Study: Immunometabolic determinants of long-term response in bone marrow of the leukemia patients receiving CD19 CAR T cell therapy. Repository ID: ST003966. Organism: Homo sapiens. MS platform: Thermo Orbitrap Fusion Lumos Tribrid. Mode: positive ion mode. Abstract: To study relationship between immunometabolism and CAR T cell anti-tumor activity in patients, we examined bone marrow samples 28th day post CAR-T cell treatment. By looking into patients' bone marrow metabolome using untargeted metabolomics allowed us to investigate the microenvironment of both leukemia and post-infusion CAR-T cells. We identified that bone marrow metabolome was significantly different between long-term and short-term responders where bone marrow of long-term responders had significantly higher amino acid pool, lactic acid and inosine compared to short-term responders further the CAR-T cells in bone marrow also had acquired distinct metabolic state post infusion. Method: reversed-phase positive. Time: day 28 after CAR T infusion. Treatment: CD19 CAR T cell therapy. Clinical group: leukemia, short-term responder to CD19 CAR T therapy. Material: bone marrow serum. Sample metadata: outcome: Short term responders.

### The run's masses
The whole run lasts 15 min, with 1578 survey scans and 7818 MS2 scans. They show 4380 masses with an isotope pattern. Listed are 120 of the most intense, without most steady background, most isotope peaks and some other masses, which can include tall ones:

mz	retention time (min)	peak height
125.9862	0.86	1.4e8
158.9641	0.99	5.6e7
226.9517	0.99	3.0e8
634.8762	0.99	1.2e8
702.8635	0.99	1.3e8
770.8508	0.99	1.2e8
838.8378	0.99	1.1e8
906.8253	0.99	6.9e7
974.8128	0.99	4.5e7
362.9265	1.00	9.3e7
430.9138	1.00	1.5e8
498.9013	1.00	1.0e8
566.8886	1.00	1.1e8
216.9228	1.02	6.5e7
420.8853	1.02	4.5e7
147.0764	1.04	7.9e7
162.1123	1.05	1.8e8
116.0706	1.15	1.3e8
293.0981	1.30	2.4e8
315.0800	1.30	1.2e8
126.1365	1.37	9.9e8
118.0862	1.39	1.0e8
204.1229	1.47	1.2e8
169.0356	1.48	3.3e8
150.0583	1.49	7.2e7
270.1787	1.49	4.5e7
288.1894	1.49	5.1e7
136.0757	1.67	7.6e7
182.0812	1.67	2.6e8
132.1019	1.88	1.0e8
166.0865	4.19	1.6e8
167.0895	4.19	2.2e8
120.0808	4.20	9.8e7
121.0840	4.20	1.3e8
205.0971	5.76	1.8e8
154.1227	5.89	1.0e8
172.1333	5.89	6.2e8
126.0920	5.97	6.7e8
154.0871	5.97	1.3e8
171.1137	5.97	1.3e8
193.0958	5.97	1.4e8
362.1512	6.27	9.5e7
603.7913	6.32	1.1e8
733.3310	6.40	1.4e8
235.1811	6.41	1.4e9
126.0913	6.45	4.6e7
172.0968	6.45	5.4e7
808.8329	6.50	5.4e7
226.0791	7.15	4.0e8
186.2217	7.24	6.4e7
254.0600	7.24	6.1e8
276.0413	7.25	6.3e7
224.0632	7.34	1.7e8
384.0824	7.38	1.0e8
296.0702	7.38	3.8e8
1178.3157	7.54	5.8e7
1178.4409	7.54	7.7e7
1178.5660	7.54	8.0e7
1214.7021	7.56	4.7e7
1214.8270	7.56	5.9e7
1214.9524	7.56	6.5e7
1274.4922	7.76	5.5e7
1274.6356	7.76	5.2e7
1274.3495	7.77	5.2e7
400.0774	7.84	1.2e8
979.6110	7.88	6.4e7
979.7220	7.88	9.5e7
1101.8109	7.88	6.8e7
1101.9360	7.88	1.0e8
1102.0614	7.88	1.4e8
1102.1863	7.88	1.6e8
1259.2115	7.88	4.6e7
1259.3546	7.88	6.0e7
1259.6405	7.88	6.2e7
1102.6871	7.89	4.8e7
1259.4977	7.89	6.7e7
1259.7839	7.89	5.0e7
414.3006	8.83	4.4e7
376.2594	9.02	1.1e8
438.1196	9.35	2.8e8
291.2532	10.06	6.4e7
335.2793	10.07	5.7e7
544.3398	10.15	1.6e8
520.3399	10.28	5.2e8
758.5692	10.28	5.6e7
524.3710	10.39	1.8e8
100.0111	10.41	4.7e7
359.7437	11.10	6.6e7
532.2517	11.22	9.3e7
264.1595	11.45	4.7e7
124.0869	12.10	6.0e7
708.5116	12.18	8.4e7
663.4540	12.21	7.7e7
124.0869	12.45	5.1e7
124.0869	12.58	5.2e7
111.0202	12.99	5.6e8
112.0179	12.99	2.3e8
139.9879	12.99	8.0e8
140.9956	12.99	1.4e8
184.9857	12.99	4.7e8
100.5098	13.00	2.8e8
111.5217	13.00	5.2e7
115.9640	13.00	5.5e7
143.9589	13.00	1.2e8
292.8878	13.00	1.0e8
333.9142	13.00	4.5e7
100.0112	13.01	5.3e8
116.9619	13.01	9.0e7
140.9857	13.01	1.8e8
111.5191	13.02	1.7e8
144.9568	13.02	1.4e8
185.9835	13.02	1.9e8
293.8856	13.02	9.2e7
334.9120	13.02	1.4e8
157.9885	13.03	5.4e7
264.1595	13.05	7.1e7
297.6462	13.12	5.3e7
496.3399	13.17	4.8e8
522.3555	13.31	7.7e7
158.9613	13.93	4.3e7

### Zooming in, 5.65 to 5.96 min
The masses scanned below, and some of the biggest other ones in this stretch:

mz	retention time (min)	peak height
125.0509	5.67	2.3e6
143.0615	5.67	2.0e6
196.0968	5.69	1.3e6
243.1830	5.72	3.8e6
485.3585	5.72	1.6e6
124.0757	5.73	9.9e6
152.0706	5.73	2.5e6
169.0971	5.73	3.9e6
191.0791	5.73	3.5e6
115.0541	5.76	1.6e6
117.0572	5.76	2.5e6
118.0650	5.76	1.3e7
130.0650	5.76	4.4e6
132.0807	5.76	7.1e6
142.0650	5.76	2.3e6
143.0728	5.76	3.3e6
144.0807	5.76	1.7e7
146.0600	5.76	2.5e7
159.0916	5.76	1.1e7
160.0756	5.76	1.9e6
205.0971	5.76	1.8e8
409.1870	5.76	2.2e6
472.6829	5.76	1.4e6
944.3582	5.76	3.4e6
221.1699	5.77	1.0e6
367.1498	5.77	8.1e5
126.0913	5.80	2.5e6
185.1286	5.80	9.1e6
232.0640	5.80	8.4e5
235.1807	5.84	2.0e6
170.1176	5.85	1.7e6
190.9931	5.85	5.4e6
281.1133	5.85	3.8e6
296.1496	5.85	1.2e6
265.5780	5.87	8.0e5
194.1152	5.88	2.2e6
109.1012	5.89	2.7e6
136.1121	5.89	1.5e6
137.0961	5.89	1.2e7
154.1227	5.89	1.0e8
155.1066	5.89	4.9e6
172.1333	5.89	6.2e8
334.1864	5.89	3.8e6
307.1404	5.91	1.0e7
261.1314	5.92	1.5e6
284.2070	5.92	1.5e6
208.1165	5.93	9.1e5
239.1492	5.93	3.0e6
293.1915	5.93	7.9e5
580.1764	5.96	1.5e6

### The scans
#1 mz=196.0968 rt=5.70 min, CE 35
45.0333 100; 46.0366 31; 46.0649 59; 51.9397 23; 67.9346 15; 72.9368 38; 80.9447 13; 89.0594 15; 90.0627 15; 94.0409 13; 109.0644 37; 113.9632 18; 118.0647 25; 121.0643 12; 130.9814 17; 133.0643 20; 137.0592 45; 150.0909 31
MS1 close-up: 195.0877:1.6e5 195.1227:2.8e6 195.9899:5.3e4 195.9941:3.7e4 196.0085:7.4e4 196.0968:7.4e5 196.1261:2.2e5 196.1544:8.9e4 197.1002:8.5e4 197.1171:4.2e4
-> Ion formula C10H14NO3+; adduct and structure open. Confidence 0.98.
Annotated peaks:
150.0909 C9H12NO+ (loss of CH2O2)
137.0592 C8H9O2+ (loss of C2H5NO)
133.0643 C9H9O+ (loss of CH5NO2)
121.0643 C8H9O+ (loss of C2H5NO2)
118.0647 C8H8N+ (loss of C2H6O3)
109.0644 C7H9O+ (loss of C3H5NO2)
94.0409 C6H6O+•
89.0594 C4H9O2+ (loss of C6H5NO)
46.0649 C2H8N+ (loss of C8H6O3)
45.0333 C2H5O+ (loss of C8H9NO2)

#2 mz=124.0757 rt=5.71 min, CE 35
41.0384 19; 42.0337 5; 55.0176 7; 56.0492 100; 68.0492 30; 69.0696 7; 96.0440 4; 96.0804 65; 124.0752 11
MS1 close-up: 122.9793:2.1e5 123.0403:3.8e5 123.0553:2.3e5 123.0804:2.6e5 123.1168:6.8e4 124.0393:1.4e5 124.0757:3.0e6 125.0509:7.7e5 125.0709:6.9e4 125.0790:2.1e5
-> Ion formula C7H10NO+; adduct and structure open. Confidence 0.96.
Annotated peaks:
124.0752 precursor
96.0804 C6H10N+ (loss of CO)
96.0440 C5H6NO+ (loss of C2H4)
69.0696 C5H9+ (loss of C2HNO)
68.0492 C4H6N+ (loss of C3H4O)
56.0492 C3H6N+ (loss of C4H4O)
55.0176 C3H3O+ (loss of C4H7N)
42.0337 C2H4N+ (loss of C5H6O)
41.0384 C3H5+ (loss of C4H5NO)

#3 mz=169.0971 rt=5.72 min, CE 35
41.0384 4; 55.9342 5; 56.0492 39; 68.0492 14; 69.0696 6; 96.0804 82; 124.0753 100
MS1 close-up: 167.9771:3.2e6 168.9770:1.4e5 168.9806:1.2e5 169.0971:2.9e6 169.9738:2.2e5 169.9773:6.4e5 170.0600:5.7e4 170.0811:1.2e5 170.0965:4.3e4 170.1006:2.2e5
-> Ion formula C8H13N2O2+; adduct and structure open. Confidence 0.99.
Annotated peaks:
124.0753 C7H10NO+ (loss of CH3NO)
96.0804 C6H10N+ (loss of C2H3NO2)
69.0696 C5H9+ (loss of C3H4N2O2)
68.0492 C4H6N+ (loss of C4H7NO2)
56.0492 C3H6N+ (loss of C5H7NO2)
41.0384 C3H5+ (loss of C5H8N2O2)

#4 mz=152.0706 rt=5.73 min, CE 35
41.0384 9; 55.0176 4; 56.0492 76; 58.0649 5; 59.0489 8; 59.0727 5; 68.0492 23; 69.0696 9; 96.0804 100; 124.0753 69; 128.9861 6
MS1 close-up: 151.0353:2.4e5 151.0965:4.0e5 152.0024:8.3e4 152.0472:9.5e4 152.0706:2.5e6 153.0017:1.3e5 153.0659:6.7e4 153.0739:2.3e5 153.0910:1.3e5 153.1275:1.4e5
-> Ion formula C8H10NO2+; adduct and structure open. Confidence 0.98.
Annotated peaks:
124.0753 C7H10NO+ (loss of CO)
96.0804 C6H10N+ (loss of C2O2)
69.0696 C5H9+ (loss of C3HNO2)
68.0492 C4H6N+ (loss of C4H4O2)
59.0489 C3H7O+ (loss of C5H3NO)
56.0492 C3H6N+ (loss of C5H4O2)
55.0176 C3H3O+ (loss of C5H7NO)
41.0384 C3H5+ (loss of C5H5NO2)

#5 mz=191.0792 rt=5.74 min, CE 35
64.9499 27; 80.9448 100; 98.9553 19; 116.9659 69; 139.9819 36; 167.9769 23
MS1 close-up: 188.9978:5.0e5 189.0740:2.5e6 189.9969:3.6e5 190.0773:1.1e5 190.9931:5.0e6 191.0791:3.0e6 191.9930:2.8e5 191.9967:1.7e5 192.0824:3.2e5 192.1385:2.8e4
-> Ion formula C8H12N2NaO2+; adduct and structure open. This ion alone may not settle the call. Some main peaks are unassigned, so the spectrum may be mixed. The spectrum may be mixed.

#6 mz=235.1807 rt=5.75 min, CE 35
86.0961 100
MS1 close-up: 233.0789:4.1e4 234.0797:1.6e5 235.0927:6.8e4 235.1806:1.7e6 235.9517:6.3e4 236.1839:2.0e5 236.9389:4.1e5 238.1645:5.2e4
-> Ion C14H23N2O+, likely [M+H]+ of C14H22N2O; structure open. Confidence 0.99.
Annotated peaks:
86.0961 C5H12N+ (loss of C9H11NO)

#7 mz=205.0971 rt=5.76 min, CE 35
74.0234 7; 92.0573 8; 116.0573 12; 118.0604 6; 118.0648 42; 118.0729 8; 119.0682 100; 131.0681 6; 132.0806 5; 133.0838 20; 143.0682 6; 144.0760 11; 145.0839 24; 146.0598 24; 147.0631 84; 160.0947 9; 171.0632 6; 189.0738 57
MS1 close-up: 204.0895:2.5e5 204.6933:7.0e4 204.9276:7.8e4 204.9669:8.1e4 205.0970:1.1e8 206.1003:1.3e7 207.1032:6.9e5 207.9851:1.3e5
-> Ion formula C11H13N2O2+; adduct and structure open. Some main peaks are unassigned, so the spectrum may be mixed.

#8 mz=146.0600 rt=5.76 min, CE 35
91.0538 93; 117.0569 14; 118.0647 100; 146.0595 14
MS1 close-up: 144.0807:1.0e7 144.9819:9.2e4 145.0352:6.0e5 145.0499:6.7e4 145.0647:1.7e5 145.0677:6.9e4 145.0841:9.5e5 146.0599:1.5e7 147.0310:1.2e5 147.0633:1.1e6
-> Comes out with scan 7, whose fragments include this mass, so it may be a piece formed before the scan. Without that clue: Ion formula C9H8NO+; adduct and structure open. May be an in-source fragment. Confidence 1.00.
Annotated peaks:
146.0595 precursor
118.0647 C8H8N+ (loss of CO)
117.0569 C8H7N+•
91.0538 C7H7+ (loss of C2HNO)

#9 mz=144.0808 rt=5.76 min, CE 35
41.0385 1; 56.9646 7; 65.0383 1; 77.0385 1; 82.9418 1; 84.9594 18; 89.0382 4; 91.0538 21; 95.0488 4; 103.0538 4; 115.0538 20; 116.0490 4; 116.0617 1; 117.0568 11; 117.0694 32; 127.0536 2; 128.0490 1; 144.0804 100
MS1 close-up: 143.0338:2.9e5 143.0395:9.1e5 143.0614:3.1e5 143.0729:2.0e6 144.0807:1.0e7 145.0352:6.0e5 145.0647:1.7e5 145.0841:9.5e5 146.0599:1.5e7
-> Ion formula C10H10N+; adduct and structure open. May be an in-source fragment. Confidence 1.00.
Annotated peaks:
144.0804 precursor
128.0490 C9H6N+ (loss of CH4)
127.0536 C10H7+ (loss of NH3)
117.0694 C9H9+ (loss of HCN)
117.0568 C8H7N+•
116.0490 C8H6N+ (loss of C2H4)
115.0538 C9H7+ (loss of CH3N)
103.0538 C8H7+ (loss of C2H3N)
91.0538 C7H7+ (loss of C3H3N)
89.0382 C7H5+ (loss of C3H5N)
77.0385 C6H5+ (loss of C4H5N)
65.0383 C5H5+ (loss of C5H5N)
41.0385 C3H5+ (loss of C7H5N)

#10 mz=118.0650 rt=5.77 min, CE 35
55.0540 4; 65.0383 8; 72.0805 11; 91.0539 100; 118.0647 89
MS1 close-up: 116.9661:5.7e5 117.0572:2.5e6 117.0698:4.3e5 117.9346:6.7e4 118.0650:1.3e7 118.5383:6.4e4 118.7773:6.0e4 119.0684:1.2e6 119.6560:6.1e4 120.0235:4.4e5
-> Comes out with scan 7, which has this ion among its fragments, so it may be a piece broken off in the ion source. From this scan alone: Ion formula C8H8N+; adduct and structure open. Confidence 1.00.
Annotated peaks:
118.0647 precursor
91.0539 C7H7+ (loss of HCN)
65.0383 C5H5+ (loss of C3H3N)

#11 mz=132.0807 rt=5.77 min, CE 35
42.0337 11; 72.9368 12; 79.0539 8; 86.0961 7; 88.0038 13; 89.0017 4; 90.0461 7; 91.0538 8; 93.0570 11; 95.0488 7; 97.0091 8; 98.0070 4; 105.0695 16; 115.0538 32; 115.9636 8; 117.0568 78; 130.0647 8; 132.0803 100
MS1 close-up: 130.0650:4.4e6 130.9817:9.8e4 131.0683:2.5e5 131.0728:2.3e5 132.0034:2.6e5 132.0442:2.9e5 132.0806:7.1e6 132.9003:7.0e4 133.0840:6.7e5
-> Ion formula C9H10N+; adduct and structure open. Confidence 1.00.
Annotated peaks:
132.0803 precursor
117.0568 C8H7N+•
115.0538 C9H7+ (loss of NH3)
105.0695 C8H9+ (loss of HCN)
93.0570 C6H7N+•
91.0538 C7H7+ (loss of C2H3N)
79.0539 C6H7+ (loss of C3H3N)
42.0337 C2H4N+ (loss of C7H6)

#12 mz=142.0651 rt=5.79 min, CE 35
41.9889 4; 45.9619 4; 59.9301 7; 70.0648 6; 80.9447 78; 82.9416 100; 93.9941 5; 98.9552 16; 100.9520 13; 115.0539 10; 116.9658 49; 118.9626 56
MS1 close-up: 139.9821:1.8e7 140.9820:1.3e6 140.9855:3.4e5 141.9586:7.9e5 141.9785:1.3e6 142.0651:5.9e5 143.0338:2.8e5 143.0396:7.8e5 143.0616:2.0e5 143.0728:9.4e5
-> Best ion formula, uncertain: C10H8N+. May be an in-source fragment. Some main peaks are unassigned, so the spectrum may be mixed. The spectrum may be mixed.

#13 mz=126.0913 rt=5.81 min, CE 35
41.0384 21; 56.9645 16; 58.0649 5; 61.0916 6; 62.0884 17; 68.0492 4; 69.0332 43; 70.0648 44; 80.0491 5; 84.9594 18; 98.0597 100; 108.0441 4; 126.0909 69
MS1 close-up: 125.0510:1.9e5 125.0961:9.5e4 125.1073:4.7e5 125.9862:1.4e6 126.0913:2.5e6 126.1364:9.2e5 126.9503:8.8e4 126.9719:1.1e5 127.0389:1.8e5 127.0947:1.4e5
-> Ion formula C7H12NO+; adduct and structure open. May be an in-source fragment. Confidence 0.98.
Annotated peaks:
126.0909 precursor
98.0597 C5H8NO+ (loss of C2H4)
80.0491 C5H6N+ (loss of C2H6O)
70.0648 C4H8N+ (loss of C3H4O)
69.0332 C4H5O+ (loss of C3H7N)
68.0492 C4H6N+ (loss of C3H6O)
58.0649 C3H8N+ (loss of C4H4O)
41.0384 C3H5+ (loss of C4H7NO)

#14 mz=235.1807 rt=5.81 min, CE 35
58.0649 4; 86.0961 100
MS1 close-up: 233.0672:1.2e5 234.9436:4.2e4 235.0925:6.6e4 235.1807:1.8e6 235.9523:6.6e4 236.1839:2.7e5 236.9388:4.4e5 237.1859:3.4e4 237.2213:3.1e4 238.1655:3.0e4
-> Ion C14H23N2O+, likely [M+H]+ of C14H22N2O; structure open. Confidence 0.99.
Annotated peaks:
86.0961 C5H12N+ (loss of C9H11NO)
58.0649 C3H8N+ (loss of C11H15NO)

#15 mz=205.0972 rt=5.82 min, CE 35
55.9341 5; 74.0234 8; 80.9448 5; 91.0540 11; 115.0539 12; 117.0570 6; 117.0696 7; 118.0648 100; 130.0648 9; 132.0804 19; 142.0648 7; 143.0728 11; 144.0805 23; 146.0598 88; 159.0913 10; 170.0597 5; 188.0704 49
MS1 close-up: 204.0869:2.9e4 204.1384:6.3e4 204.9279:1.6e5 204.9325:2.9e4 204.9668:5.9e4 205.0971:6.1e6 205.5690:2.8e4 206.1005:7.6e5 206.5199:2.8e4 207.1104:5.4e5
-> [M+H]+, C11H12N2O2, NC(Cc1c[nH]c2ccccc12)C(=O)O, Tryptophan [level 2].
Annotated peaks:
188.0704 C11H10NO2+ (loss of NH3)
170.0597 C11H8NO+ (loss of H2O + NH3)
159.0913 C10H11N2+ tryptophan immonium
146.0598 C9H8NO+ (loss of C2H5NO)
144.0805 C10H10N+ (loss of CH3NO2)
143.0728 C10H9N+•
142.0648 C10H8N+ (loss of CH5NO2)
132.0804 C9H10N+ (loss of C2H3NO2)
130.0648 C9H8N+ indolylmethyl (quinolinium)
118.0648 C8H8N+ (loss of C3H5NO2)
117.0696 C9H9+ (loss of C2H4N2O2)
115.0539 C9H7+ (loss of C2H6N2O2)
91.0540 C7H7+ (loss of C4H6N2O2)
74.0234 C2H4NO2+ (loss of C9H9N)

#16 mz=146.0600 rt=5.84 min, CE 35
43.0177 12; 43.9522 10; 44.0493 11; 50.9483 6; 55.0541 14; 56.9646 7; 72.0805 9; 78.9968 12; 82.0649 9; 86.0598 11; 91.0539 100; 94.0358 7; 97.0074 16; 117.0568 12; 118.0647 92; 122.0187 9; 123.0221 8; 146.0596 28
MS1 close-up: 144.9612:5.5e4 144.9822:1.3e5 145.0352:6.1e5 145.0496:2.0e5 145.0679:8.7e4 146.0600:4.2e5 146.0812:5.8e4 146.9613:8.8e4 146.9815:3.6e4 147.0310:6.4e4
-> Appears at about the same time as scan 15, which has this ion among its fragments, so it may be a piece formed before the scan. Going by this scan only: Ion formula C9H8NO+; adduct and structure open. Confidence 0.99.
Annotated peaks:
146.0596 precursor
118.0647 C8H8N+ (loss of CO)
117.0568 C8H7N+•
91.0539 C7H7+ (loss of C2HNO)
43.0177 C2H3O+ (loss of C7H5N)

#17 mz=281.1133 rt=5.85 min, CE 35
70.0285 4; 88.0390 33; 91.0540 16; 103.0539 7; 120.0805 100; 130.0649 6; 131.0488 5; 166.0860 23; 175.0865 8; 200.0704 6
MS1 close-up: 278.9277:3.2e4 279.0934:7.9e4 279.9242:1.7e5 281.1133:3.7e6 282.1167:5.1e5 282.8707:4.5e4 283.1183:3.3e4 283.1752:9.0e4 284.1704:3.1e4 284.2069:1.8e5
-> [M+H]+, C13H16N2O5, NC(CC(=O)O)C(O)=NC(Cc1ccccc1)C(=O)O, Asp-Phe [level 2] Isomers are not excluded.
Annotated peaks:
200.0704 C12H10NO2+
175.0865 C10H11N2O+ (loss of C3H6O4)
166.0860 C9H12NO2+ (loss of C4H5NO3)
131.0488 C9H7O+ (loss of C4H10N2O4)
130.0649 C9H8N+ (loss of C4H9NO5)
120.0805 C8H10N+ phenylalanine immonium
103.0539 C8H7+ (loss of C5H10N2O5)
91.0540 C7H7+ benzyl/tropylium
88.0390 C3H6NO2+ (loss of C10H11NO3)
70.0285 C3H4NO+

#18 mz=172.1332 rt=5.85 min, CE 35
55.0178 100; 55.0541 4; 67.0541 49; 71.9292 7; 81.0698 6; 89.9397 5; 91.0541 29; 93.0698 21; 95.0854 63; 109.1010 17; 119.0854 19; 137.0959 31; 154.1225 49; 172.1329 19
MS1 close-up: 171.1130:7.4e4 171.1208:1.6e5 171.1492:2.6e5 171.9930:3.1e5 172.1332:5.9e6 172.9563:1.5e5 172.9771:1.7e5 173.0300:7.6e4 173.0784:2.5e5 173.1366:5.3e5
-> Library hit: gabapentin; C9H17NO2; [M+H]+; NCC1(CC(=O)O)CCCCC1.
Annotated peaks:
172.1329 precursor
154.1225 C9H16NO+ (loss of H2O)
137.0959 C9H13O+ (loss of H2O + NH3)
119.0854 C9H11+ (loss of 2 H2O + NH3)
109.1010 C8H13+ (loss of CH5NO2)
95.0854 C7H11+ (loss of C2H7NO2)
93.0698 C7H9+
91.0541 C7H7+
81.0698 C6H9+ (loss of C3H9NO2)
67.0541 C5H7+ (loss of C4H11NO2)
55.0541 C4H7+ (loss of C5H11NO2)
55.0178 C3H3O+ (loss of C6H15NO)

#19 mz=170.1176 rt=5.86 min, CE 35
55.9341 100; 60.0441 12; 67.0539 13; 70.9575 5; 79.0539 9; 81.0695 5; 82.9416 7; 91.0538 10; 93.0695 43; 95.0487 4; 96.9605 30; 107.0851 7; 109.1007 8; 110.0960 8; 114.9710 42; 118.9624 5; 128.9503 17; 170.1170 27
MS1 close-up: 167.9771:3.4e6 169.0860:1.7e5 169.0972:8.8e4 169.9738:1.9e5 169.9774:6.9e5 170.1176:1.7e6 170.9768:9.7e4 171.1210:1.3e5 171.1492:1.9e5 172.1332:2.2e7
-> Ion C9H16NO2+, likely [M+H]+ of C9H15NO2; structure open. Some main peaks are unassigned, so the spectrum may be mixed.

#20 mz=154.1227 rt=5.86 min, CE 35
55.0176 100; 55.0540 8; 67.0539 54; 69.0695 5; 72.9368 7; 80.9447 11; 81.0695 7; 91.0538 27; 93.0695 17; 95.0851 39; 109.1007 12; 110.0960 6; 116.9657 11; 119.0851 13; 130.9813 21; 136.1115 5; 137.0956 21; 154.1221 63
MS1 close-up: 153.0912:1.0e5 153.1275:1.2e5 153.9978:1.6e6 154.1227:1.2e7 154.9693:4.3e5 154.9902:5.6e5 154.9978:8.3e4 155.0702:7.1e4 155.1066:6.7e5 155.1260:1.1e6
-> Comes out with scan 18, and together they fit one molecule, C9H17NO2, as [M+H]+ there and [M+H-H2O]+ here. So this ion is probably C9H16NO+.
Annotated peaks:
154.1221 precursor
137.0956 C9H13O+ (loss of NH3)
136.1115 C9H14N+ (loss of H2O)
119.0851 C9H11+ (loss of H2O + NH3)
110.0960 C7H12N+ (loss of C2H4O)
109.1007 C8H13+ (loss of CH3NO)
95.0851 C7H11+ (loss of C2H5NO)
93.0695 C7H9+ (loss of C2H7NO)
91.0538 C7H7+
81.0695 C6H9+ (loss of C3H7NO)
69.0695 C5H9+ (loss of C4H7NO)
67.0539 C5H7+ (loss of C4H9NO)
55.0540 C4H7+ (loss of C5H9NO)
55.0176 C3H3O+ (loss of C6H13N)

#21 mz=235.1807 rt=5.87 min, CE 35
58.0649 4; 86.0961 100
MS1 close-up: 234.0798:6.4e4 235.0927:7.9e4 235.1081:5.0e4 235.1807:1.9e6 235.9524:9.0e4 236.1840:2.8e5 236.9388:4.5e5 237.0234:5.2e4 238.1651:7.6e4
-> Ion C14H23N2O+, likely [M+H]+ of C14H22N2O; structure open. Confidence 0.99.
Annotated peaks:
86.0961 C5H12N+ (loss of C9H11NO)
58.0649 C3H8N+ (loss of C11H15NO)

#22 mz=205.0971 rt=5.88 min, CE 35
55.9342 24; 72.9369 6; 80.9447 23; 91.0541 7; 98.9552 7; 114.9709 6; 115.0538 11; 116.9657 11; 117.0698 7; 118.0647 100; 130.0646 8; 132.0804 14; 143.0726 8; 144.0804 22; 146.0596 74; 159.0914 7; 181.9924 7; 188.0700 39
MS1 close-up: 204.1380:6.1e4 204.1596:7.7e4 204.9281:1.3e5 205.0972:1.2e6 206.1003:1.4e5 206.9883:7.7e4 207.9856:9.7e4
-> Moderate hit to Tryptophan, NC(Cc1c[nH]c2ccccc12)C(=O)O; C11H12N2O2 as [M+H]+. The formula is firmer than the structure.
Annotated peaks:
188.0700 C11H10NO2+ (loss of NH3)
159.0914 C10H11N2+ (loss of CH2O2)
146.0596 C9H8NO+ (loss of C2H5NO)
144.0804 C10H10N+ (loss of CH3NO2)
132.0804 C9H10N+ (loss of C2H3NO2)
130.0646 C9H8N+ (loss of C2H5NO2)
118.0647 C8H8N+ (loss of C3H5NO2)
117.0698 C9H9+ (loss of C2H4N2O2)
115.0538 C9H7+ (loss of C2H6N2O2)
91.0541 C7H7+ (loss of C4H6N2O2)

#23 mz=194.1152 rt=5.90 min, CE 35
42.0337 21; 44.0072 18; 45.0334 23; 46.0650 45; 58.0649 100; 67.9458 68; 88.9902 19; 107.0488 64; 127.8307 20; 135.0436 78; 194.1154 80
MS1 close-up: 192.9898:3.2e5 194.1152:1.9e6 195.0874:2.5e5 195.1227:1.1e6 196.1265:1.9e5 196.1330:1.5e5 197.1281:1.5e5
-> Elutes with scan 18, and the two masses fit one molecule, C9H17NO2, as [M+H]+ there and [M+Na]+ here. gabapentin, NCC1(CC(=O)O)CCCCC1; C9H17NO2, [M+Na]+. No standard was run. This ion alone may not settle the call. Confidence 0.91.
Annotated peaks:
194.1154 precursor
107.0488 C7H7O+
58.0649 C3H8N+ (loss of C6H9NaO2)
46.0650 C2H8N+ (loss of C7H9NaO2)
45.0334 C2H5O+ (loss of C7H12NNaO)
42.0337 C2H4N+ (loss of C7H13NaO2)

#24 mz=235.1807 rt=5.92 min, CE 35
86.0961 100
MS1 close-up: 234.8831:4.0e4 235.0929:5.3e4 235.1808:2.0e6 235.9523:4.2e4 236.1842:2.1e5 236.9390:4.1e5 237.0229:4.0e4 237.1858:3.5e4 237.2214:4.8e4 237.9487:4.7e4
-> Ion C14H23N2O+, likely [M+H]+ of C14H22N2O; structure open. Confidence 0.99.
Annotated peaks:
86.0961 C5H12N+ (loss of C9H11NO)

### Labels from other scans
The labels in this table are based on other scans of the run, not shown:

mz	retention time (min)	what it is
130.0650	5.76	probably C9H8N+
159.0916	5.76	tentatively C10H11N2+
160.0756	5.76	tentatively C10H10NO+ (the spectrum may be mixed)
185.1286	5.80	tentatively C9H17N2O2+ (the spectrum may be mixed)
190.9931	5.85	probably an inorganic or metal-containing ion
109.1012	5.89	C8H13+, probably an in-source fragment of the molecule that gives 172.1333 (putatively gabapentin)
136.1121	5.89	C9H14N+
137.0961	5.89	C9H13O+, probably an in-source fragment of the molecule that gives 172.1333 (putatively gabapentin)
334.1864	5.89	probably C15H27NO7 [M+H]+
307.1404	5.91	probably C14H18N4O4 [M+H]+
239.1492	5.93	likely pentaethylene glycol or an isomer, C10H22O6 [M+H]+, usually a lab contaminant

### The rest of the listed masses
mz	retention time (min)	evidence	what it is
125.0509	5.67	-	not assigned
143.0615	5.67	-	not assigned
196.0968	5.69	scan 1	C10H14NO3+
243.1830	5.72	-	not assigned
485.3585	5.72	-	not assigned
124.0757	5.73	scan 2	C7H10NO+
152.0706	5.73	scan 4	C8H10NO2+
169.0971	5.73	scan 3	C8H13N2O2+
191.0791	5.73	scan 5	probably C8H12N2NaO2+ (the spectrum may be mixed)
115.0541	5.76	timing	probably an in-source fragment of the molecule that gives 144.0807 (C10H10N+)
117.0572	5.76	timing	probably an in-source fragment of the molecule that gives 144.0807 (C10H10N+)
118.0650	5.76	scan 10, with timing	C8H8N+, probably an in-source fragment of the molecule that gives 205.0971 (putatively Tryptophan)
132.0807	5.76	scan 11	C9H10N+
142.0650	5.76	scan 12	tentatively C10H8N+ (the spectrum may be mixed)
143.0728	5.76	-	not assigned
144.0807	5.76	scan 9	C10H10N+
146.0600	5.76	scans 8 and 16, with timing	C9H8NO+, probably an in-source fragment of the molecule that gives 205.0971 (putatively Tryptophan)
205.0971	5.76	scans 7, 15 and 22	putatively Tryptophan, C11H12N2O2 [M+H]+
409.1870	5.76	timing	probably [2M+H]+ of the molecule that gives 205.0971 (putatively Tryptophan)
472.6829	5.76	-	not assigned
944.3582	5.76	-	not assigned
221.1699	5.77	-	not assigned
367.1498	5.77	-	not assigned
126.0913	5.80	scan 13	C7H12NO+
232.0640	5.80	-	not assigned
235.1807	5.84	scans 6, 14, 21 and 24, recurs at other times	probably C14H22N2O [M+H]+ (perhaps background, or a peak's tail)
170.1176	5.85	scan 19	probably C9H15NO2 [M+H]+ (the spectrum may be mixed)
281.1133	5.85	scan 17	putatively Asp-Phe, C13H16N2O5 [M+H]+
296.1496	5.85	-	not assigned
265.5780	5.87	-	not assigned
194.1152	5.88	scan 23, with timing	probably [M+Na]+ of the molecule that gives 172.1333 (putatively gabapentin)
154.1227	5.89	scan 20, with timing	probably [M+H-H2O]+ of the molecule that gives 172.1333 (putatively gabapentin)
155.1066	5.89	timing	probably [M+H-NH3]+ of the molecule that gives 172.1333 (putatively gabapentin)
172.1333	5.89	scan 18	putatively gabapentin, C9H17NO2 [M+H]+
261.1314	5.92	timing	probably [M+Na]+ of the molecule that gives 239.1492 (likely pentaethylene glycol or an isomer), usually a lab contaminant
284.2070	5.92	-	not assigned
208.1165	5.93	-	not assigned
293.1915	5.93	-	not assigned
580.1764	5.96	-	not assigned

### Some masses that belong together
- At 5.76 min, 4 masses probably come from one molecule, putatively Tryptophan (C11H12N2O2): 205.0971 [M+H]+, 409.1870 [2M+H]+, 118.0650 fragment and 146.0600 fragment.
- At 5.89 min, 6 masses probably come from one molecule, putatively gabapentin (C9H17NO2): 172.1333 [M+H]+, 194.1152 [M+Na]+, 154.1227 [M+H-H2O]+, 155.1066 [M+H-NH3]+, 109.1012 fragment and 137.0961 fragment.
- At 5.93 min, 2 masses probably come from one molecule, likely pentaethylene glycol or an isomer (C10H22O6), usually a lab contaminant: 239.1492 [M+H]+ and 261.1314 [M+Na]+.